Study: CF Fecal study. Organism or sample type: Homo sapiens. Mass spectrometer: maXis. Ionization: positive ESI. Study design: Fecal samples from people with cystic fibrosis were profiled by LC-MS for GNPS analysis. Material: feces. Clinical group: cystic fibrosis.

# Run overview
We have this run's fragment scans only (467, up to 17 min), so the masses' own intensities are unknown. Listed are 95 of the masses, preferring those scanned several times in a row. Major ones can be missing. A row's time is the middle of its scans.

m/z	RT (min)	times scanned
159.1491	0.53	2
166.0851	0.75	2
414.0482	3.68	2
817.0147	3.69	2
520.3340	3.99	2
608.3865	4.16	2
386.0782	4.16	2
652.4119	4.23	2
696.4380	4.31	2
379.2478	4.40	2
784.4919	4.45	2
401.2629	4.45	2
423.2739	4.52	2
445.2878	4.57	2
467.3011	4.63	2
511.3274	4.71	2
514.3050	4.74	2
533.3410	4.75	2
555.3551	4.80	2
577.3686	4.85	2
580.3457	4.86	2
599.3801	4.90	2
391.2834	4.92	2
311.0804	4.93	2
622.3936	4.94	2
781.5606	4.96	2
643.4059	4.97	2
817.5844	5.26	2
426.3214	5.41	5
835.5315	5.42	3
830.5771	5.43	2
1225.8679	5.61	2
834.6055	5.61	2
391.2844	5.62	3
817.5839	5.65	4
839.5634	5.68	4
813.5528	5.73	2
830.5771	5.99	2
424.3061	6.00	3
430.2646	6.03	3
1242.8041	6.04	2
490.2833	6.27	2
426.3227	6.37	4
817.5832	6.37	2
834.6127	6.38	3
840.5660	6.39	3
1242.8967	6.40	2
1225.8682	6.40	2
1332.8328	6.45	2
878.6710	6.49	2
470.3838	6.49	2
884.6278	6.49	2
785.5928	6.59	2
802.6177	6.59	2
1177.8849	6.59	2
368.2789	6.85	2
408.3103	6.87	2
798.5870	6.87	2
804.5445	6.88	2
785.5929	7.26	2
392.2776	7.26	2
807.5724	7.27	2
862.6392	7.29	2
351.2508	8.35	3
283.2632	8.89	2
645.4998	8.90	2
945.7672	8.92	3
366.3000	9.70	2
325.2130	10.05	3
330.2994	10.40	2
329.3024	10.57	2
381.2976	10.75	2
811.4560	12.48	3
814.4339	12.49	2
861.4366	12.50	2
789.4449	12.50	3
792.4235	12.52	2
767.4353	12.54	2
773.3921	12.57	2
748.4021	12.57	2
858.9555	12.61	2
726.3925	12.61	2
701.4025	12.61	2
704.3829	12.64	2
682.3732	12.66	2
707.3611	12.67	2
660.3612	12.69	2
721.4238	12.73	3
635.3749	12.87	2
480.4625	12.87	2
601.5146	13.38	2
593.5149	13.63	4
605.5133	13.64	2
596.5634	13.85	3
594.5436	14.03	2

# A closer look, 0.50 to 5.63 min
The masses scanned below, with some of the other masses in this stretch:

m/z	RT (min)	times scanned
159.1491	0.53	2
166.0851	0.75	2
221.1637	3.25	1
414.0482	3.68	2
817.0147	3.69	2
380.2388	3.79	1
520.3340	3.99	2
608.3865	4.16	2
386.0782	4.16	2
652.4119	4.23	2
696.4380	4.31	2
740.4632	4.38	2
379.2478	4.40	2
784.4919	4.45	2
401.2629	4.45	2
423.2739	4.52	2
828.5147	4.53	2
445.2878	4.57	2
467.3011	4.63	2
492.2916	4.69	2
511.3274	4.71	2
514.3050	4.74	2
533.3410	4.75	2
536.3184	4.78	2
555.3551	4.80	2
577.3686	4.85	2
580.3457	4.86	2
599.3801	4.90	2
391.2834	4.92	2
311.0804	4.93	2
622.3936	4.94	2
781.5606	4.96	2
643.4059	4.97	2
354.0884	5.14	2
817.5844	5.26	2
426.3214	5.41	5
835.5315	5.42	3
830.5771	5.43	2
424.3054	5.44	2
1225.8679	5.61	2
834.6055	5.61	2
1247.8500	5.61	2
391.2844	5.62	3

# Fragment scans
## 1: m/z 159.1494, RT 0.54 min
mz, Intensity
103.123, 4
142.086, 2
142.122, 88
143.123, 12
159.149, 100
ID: C8H19N2O+; most likely C8H18N2O as [M+H]+. No structure assigned. (p = 0.88).
Assigned peaks:
- m/z 159.149 C8H19N2O+ precursor
- m/z 142.122 C8H16NO+ (loss of NH3)
- m/z 103.123 C5H15N2+ (loss of C3H4O)

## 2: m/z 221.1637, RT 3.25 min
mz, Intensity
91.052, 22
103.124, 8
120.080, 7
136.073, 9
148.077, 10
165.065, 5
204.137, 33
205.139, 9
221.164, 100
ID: Precursor loses NH3 to 204.137. Low-mass fragments fit 120.080 C8H10N+. Often a marker: 120.080 (phenylalanine immonium); isomers are possible. Formula: undetermined. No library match.

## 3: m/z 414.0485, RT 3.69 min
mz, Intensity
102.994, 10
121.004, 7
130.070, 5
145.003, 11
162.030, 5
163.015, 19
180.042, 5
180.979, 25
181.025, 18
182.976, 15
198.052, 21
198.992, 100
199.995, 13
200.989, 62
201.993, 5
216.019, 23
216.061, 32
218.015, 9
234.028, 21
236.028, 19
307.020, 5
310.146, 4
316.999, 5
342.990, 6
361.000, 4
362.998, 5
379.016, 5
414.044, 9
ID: Best ion formula, uncertain: C12H23Cl3NO8+. (p = 0.90). Class: Organooxygen compounds.
Assigned peaks:
- m/z 414.044 C12H23Cl3NO8+ precursor
- m/z 361.000 C12H16Cl3O6+ (loss of 2 H2O + NH3)
- m/z 342.990 C12H14Cl3O5+
- m/z 234.028 C6H14Cl2NO4+
- m/z 216.061 C9H12O6+•
- m/z 198.992 C6H9Cl2O3+
- m/z 198.052 C6H13ClNO4+
- m/z 182.976 C9H5Cl2+
- m/z 181.025 C6H10ClO4+
- m/z 180.042 C6H11ClNO3+
- m/z 163.015 C6H8ClO3+
- m/z 162.030 C6H9ClNO2+
- m/z 145.003 C6H6ClO2+
- m/z 121.004 C4H6ClO2+
- m/z 102.994 C4H4ClO+

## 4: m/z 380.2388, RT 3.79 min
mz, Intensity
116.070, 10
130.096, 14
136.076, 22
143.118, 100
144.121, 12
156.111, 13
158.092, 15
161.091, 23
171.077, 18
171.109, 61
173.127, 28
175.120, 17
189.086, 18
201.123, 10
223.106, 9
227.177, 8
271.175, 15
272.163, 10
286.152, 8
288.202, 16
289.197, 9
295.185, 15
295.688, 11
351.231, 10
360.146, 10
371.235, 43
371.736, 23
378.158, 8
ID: Low-mass fragments fit 161.091 C6H13N2O3+, 143.118 C7H15N2O+, 136.076 C8H10NO+, 130.096 C5H12N3O+, 116.070 C5H10NO2+. Often a marker: 136.076 (tyrosine immonium); isomers are possible. Formula: undetermined. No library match.

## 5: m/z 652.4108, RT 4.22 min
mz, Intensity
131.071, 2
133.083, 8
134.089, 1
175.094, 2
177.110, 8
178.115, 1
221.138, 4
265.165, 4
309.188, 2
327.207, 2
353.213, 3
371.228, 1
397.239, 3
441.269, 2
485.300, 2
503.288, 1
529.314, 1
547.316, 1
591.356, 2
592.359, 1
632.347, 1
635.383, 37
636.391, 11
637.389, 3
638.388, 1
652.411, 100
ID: [M+NH4]+ of C28H58O15, probably HO-PEG14-OH, OCCOCCOCCOCCOCCOCCOCCOCCOCCOCCOCCOCCOCCOCCO. (p = 0.81).
Assigned peaks:
- m/z 652.411 C28H62NO15+ precursor
- m/z 635.383 C28H59O15+ (loss of NH3)
- m/z 591.356 C26H55O14+ (*OCCOCCOCCOCCOCCOCCOCCOCCOCCOCCOCCOCCOCCO)
- m/z 353.213 C16H33O8+ (*CCOCCOCCOCCOCCOCCOCCOCCO)
- m/z 309.188 C14H29O7+ (*CCOCCOCCOCCOCCOCCOCCO)
- m/z 265.165 C12H25O6+ (*CCOCCOCCOCCOCCOCCO)
- m/z 221.138 C10H21O5+ (*CCOCCOCCOCCOCCO)
- m/z 177.110 C8H17O4+ (*CCOCCOCCOCCO)
Structure candidates for C28H58O15 [M+NH4]+, most likely first:
- HO-PEG14-OH, OCCOCCOCCOCCOCCOCCOCCOCCOCCOCCOCCOCCOCCOCCO: 0.81
- something else: 0.19

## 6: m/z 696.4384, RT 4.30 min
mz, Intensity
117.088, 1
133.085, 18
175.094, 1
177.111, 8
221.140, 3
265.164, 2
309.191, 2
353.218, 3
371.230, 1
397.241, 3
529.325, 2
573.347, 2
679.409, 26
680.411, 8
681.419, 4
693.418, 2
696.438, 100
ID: [M+NH4]+ of C30H62O16; best candidate, uncertain: HO-PEG15-OH, OCCOCCOCCOCCOCCOCCOCCOCCOCCOCCOCCOCCOCCOCCOCCO. (p = 0.60).
Assigned peaks:
- m/z 696.438 C30H66NO16+ precursor
- m/z 679.409 C30H63O16+ (loss of NH3)
- m/z 353.218 C19H31NO5+•
- m/z 309.191 C14H29O7+
- m/z 265.164 C12H25O6+
- m/z 221.140 C13H19NO2+•
- m/z 177.111 C8H17O4+
- m/z 133.085 C6H13O3+
Structure candidates for C30H62O16 [M+NH4]+, most likely first:
- HO-PEG15-OH, OCCOCCOCCOCCOCCOCCOCCOCCOCCOCCOCCOCCOCCOCCOCCO: 0.60
- CCOC(O)COCCOCCOCCOCCOCCOCCOCCOCCOCCOCCOCCOCCOCCO: 0.03
- something else: 0.37

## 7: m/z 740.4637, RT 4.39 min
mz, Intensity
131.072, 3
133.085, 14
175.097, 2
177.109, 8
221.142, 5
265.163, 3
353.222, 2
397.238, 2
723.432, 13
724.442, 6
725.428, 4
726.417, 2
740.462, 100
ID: [M+NH4]+ of C32H66O17; probably HO-PEG16-OH, OCCOCCOCCOCCOCCOCCOCCOCCOCCOCCOCCOCCOCCOCCOCCOCCO or a near isomer. (p = 0.73).
Assigned peaks:
- m/z 740.462 C32H70NO17+ precursor
- m/z 723.432 C32H67O17+ (loss of NH3)
- m/z 265.163 C12H25O6+
- m/z 175.097 C11H13NO+•
- m/z 133.085 C6H13O3+
Structure candidates for C32H66O17 [M+NH4]+, most likely first:
- HO-PEG16-OH, OCCOCCOCCOCCOCCOCCOCCOCCOCCOCCOCCOCCOCCOCCOCCOCCO: 0.47
- CCOC(O)COCCOCCOCCOCCOCCOCCOCCOCCOCCOCCOCCOCCOCCOCCO: 0.05
- something else: 0.48

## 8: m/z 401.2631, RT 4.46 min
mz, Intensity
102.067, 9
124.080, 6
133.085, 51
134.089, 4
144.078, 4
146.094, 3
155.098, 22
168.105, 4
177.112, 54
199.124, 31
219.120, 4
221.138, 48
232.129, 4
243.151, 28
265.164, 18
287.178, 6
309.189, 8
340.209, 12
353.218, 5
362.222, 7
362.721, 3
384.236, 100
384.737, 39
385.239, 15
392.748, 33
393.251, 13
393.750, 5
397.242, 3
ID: Precursor loses NH3 to 384.236. Tentative formulas, best first: C20H37N2O6+, score 0.68. If C20H37N2O6+: fragment formulas: 384.236 C20H34NO6+, 340.209 C18H30NO5+, 265.164 C12H25O6+, 221.138 C10H21O5+, 177.112 C8H17O4+, 133.085 C6H13O3+. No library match.

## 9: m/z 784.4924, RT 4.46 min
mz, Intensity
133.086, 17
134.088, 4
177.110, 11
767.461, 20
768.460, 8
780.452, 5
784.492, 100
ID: [M+NH4]+ of C34H70O18; best candidate, uncertain: HO-PEG17-OH, OCCOCCOCCOCCOCCOCCOCCOCCOCCOCCOCCOCCOCCOCCOCCOCCOCCO. (p = 0.52).
Assigned peaks:
- m/z 784.492 C34H74NO18+ precursor
- m/z 767.461 C34H71O18+ (loss of NH3)
- m/z 177.110 C8H17O4+
- m/z 133.086 C6H13O3+
Structure candidates for C34H70O18 [M+NH4]+, most likely first:
- HO-PEG17-OH, OCCOCCOCCOCCOCCOCCOCCOCCOCCOCCOCCOCCOCCOCCOCCOCCOCCO: 0.52
- something else: 0.48

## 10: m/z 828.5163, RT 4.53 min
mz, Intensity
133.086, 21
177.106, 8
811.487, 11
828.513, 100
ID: [M+NH4]+ of C36H74O19; best candidate, uncertain: OCCOCCOCCOCCOCCOCCOCCOCCOCCOCCOCCOCCOCCOCCOCCOCCOCCOCCO. (p = 0.66).
Assigned peaks:
- m/z 828.513 C36H78NO19+ precursor
- m/z 811.487 C36H75O19+ (loss of NH3)
- m/z 133.086 C6H13O3+
Structure candidates for C36H74O19 [M+NH4]+, most likely first:
- OCCOCCOCCOCCOCCOCCOCCOCCOCCOCCOCCOCCOCCOCCOCCOCCOCCOCCO: 0.66
- something else: 0.34

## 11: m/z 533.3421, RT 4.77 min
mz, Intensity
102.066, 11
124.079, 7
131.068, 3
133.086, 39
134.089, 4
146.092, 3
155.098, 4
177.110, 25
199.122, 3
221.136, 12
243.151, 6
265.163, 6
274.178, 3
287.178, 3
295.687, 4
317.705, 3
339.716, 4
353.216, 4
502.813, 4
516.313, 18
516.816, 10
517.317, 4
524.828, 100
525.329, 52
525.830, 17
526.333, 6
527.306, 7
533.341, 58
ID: Precursor loses NH3 to 516.313. Low-mass fragments fit 133.086 C6H13O3+. Often a marker: 133.086 (polyethylene glycol unit); isomers are possible. Formula: undetermined. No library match.

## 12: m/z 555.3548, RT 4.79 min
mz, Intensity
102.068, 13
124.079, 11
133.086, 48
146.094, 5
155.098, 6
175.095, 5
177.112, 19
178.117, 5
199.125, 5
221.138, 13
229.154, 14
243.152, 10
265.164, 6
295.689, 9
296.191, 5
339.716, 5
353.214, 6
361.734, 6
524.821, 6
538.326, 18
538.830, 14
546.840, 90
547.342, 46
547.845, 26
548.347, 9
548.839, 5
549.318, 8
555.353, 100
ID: Precursor loses NH3 to 538.326. Low-mass fragments fit 133.086 C6H13O3+. Often a marker: 133.086 (polyethylene glycol unit); isomers are possible. Formula: undetermined. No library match.

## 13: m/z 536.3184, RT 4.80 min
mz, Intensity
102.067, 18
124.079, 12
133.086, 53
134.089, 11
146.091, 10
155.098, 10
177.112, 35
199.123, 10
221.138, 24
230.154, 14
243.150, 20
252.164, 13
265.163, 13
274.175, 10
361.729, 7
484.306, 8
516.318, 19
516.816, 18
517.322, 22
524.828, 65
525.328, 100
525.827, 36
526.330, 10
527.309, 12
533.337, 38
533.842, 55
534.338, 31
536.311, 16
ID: Low-mass fragments fit 133.086 C6H13O3+. Often a marker: 133.086 (polyethylene glycol unit); isomers are possible. Formula: undetermined. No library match.

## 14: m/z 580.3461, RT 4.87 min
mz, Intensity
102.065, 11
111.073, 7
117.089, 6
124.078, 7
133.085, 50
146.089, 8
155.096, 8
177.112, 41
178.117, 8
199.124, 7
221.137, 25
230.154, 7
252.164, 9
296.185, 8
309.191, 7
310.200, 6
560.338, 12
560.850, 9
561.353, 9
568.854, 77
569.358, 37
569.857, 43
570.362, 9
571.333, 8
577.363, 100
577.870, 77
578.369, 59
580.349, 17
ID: Precursor loses HF to 560.338. Low-mass fragments fit 102.065 C3H8N3O+. Formula: undetermined. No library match.

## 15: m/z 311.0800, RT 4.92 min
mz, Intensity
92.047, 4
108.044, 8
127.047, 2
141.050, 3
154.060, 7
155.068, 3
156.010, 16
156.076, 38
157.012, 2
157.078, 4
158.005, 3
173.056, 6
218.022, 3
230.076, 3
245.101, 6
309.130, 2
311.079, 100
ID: [M+H]+ of C12H14N4O4S, probably Sulfadimethoxine, COc1cc(NS(=O)(=O)c2ccc(N)cc2)nc(OC)n1. (p = 0.78). Class: Benzene and substituted derivatives.
Assigned peaks:
- m/z 311.079 C12H15N4O4S+ precursor
- m/z 245.101 C12H13N4O2+ (loss of H2O2S)
- m/z 218.022 C6H8N3O4S+ (*S(=O)(=O)Nc1cc(OC)nc(OC)n1)
- m/z 173.056 C6H9N2O4+
- m/z 156.076 C6H10N3O2+ (*Nc1cc(OC)nc(OC)n1)
- m/z 156.010 C6H6NO2S+ (*S(=O)(=O)c1ccc(N)cc1)
- m/z 154.060 C6H8N3O2+ (*Nc1cc(OC)nc(OC)n1)
- m/z 108.044 C6H6NO+
Structure candidates for C12H14N4O4S [M+H]+, most likely first:
- Sulfadimethoxine, COc1cc(NS(=O)(=O)c2ccc(N)cc2)nc(OC)n1: 0.78
- sulphamoprine, COc1cc(OC)nc(NS(=O)(=O)c2ccc(N)cc2)n1: 0.09
- Sulfadoxine, COc1ncnc(NS(=O)(=O)c2ccc(N)cc2)c1OC: 0.05
- something else: 0.08

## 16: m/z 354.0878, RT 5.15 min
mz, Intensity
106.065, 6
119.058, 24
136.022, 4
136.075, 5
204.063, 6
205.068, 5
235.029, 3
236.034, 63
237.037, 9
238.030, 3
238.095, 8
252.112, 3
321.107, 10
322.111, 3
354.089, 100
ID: [M+H]+ of C16H14F3N3OS, probably Cc1c(OCC(F)(F)F)ccnc1CSc1nc2ccccc2[nH]1. (p = 0.81).
Assigned peaks:
- m/z 354.089 C16H15F3N3OS+ precursor
- m/z 321.107 C16H14F3N3O+•
- m/z 252.112 C15H14N3O+
- m/z 238.095 C14H12N3O+
- m/z 204.063 C9H9F3NO+ (*Cc1nccc(OCC(F)(F)F)c1C)
- m/z 136.075 C8H10NO+
- m/z 136.022 C4H7FNOS+
Structure candidates for C16H14F3N3OS [M+H]+, most likely first:
- Cc1c(OCC(F)(F)F)ccnc1CSc1nc2ccccc2[nH]1: 0.81
- something else: 0.19

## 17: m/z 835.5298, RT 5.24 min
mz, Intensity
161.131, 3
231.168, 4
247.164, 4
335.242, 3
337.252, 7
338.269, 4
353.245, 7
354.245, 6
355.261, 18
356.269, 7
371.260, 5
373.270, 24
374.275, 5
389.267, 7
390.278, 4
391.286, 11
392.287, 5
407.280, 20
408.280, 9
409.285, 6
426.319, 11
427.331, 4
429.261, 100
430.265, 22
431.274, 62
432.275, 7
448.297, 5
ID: Best ion formula, uncertain: C48H76NaO10+. (p = 0.85).
Assigned peaks:
- m/z 389.267 C24H37O4+
- m/z 337.252 C24H33O+
- m/z 247.164 C14H24NaO2+

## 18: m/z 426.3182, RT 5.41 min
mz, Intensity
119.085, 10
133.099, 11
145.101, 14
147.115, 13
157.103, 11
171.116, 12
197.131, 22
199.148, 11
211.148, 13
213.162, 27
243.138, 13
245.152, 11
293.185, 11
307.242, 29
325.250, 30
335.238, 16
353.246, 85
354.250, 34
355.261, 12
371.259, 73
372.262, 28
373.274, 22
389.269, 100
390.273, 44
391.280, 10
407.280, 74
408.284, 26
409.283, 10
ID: Best ion formula, uncertain: C24H44NO5+. A better scan would help confirm this. Some main peaks are unassigned, so the spectrum may be mixed.

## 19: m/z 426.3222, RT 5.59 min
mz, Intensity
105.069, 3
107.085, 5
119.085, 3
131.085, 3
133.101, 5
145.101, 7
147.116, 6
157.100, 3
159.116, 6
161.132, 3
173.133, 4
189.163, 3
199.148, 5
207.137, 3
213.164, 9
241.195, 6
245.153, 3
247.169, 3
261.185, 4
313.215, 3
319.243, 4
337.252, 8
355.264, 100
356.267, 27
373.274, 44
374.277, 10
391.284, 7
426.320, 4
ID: The ion is C24H44NO5+.

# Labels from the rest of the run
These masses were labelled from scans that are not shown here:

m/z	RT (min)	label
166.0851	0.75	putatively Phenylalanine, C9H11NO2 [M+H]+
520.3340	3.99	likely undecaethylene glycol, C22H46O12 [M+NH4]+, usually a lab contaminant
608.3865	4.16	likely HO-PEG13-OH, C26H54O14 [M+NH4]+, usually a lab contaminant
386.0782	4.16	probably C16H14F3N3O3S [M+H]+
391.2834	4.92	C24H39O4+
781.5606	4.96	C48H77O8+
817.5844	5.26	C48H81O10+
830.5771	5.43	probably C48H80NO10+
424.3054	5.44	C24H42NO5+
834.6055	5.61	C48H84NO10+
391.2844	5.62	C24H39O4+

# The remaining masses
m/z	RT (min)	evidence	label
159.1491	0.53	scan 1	probably C8H18N2O [M+H]+
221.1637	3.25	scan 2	not assigned
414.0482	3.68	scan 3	tentatively C12H23Cl3NO8+
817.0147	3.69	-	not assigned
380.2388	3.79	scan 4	not assigned
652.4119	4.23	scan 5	likely HO-PEG14-OH, C28H58O15 [M+NH4]+, usually a lab contaminant
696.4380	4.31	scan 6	tentatively HO-PEG15-OH, C30H62O16 [M+NH4]+, usually a lab contaminant
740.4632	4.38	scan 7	likely HO-PEG16-OH or an isomer, C32H66O17 [M+NH4]+, usually a lab contaminant
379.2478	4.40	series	likely a PEG-type polymer or detergent, one of a series with steps of C2H4O
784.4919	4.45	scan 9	tentatively HO-PEG17-OH, C34H70O18 [M+NH4]+, usually a lab contaminant
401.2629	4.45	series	likely a PEG-type polymer or detergent, one of a series with steps of C2H4O
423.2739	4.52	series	likely a PEG-type polymer or detergent, one of a series with steps of C2H4O
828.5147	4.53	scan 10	tentatively OCCOCCOCCOCCOCCOCCOCCOCCOCCOCCOCCOCCOCCOCCOCCOCCOCCOCCO, C36H74O19 [M+NH4]+, usually a lab contaminant
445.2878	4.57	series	likely a PEG-type polymer or detergent, one of a series with steps of C2H4O
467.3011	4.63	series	likely a PEG-type polymer or detergent, one of a series with steps of C2H4O
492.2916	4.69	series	likely a PEG-type polymer or detergent, one of a series with steps of C2H4O
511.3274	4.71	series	likely a PEG-type polymer or detergent, one of a series with steps of C2H4O
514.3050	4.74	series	likely a PEG-type polymer or detergent, one of a series with steps of C2H4O
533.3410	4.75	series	likely a PEG-type polymer or detergent, one of a series with steps of C2H4O
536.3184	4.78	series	likely a PEG-type polymer or detergent, one of a series with steps of C2H4O
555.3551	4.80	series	likely a PEG-type polymer or detergent, one of a series with steps of C2H4O
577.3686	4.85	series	likely a PEG-type polymer or detergent, one of a series with steps of C2H4O
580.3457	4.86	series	likely a PEG-type polymer or detergent, one of a series with steps of C2H4O
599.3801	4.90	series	likely a PEG-type polymer or detergent, one of a series with steps of C2H4O
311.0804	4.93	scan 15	likely Sulfadimethoxine, C12H14N4O4S [M+H]+, often an added standard
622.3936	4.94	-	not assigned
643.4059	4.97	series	likely a PEG-type polymer or detergent, one of a series with steps of C2H4O
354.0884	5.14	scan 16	likely Cc1c(OCC(F)(F)F)ccnc1CSc1nc2ccccc2[nH]1, C16H14F3N3OS [M+H]+
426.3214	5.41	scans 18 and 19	tentatively C24H44NO5+ (the spectrum may be mixed)
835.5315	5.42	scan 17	tentatively C48H76NaO10+
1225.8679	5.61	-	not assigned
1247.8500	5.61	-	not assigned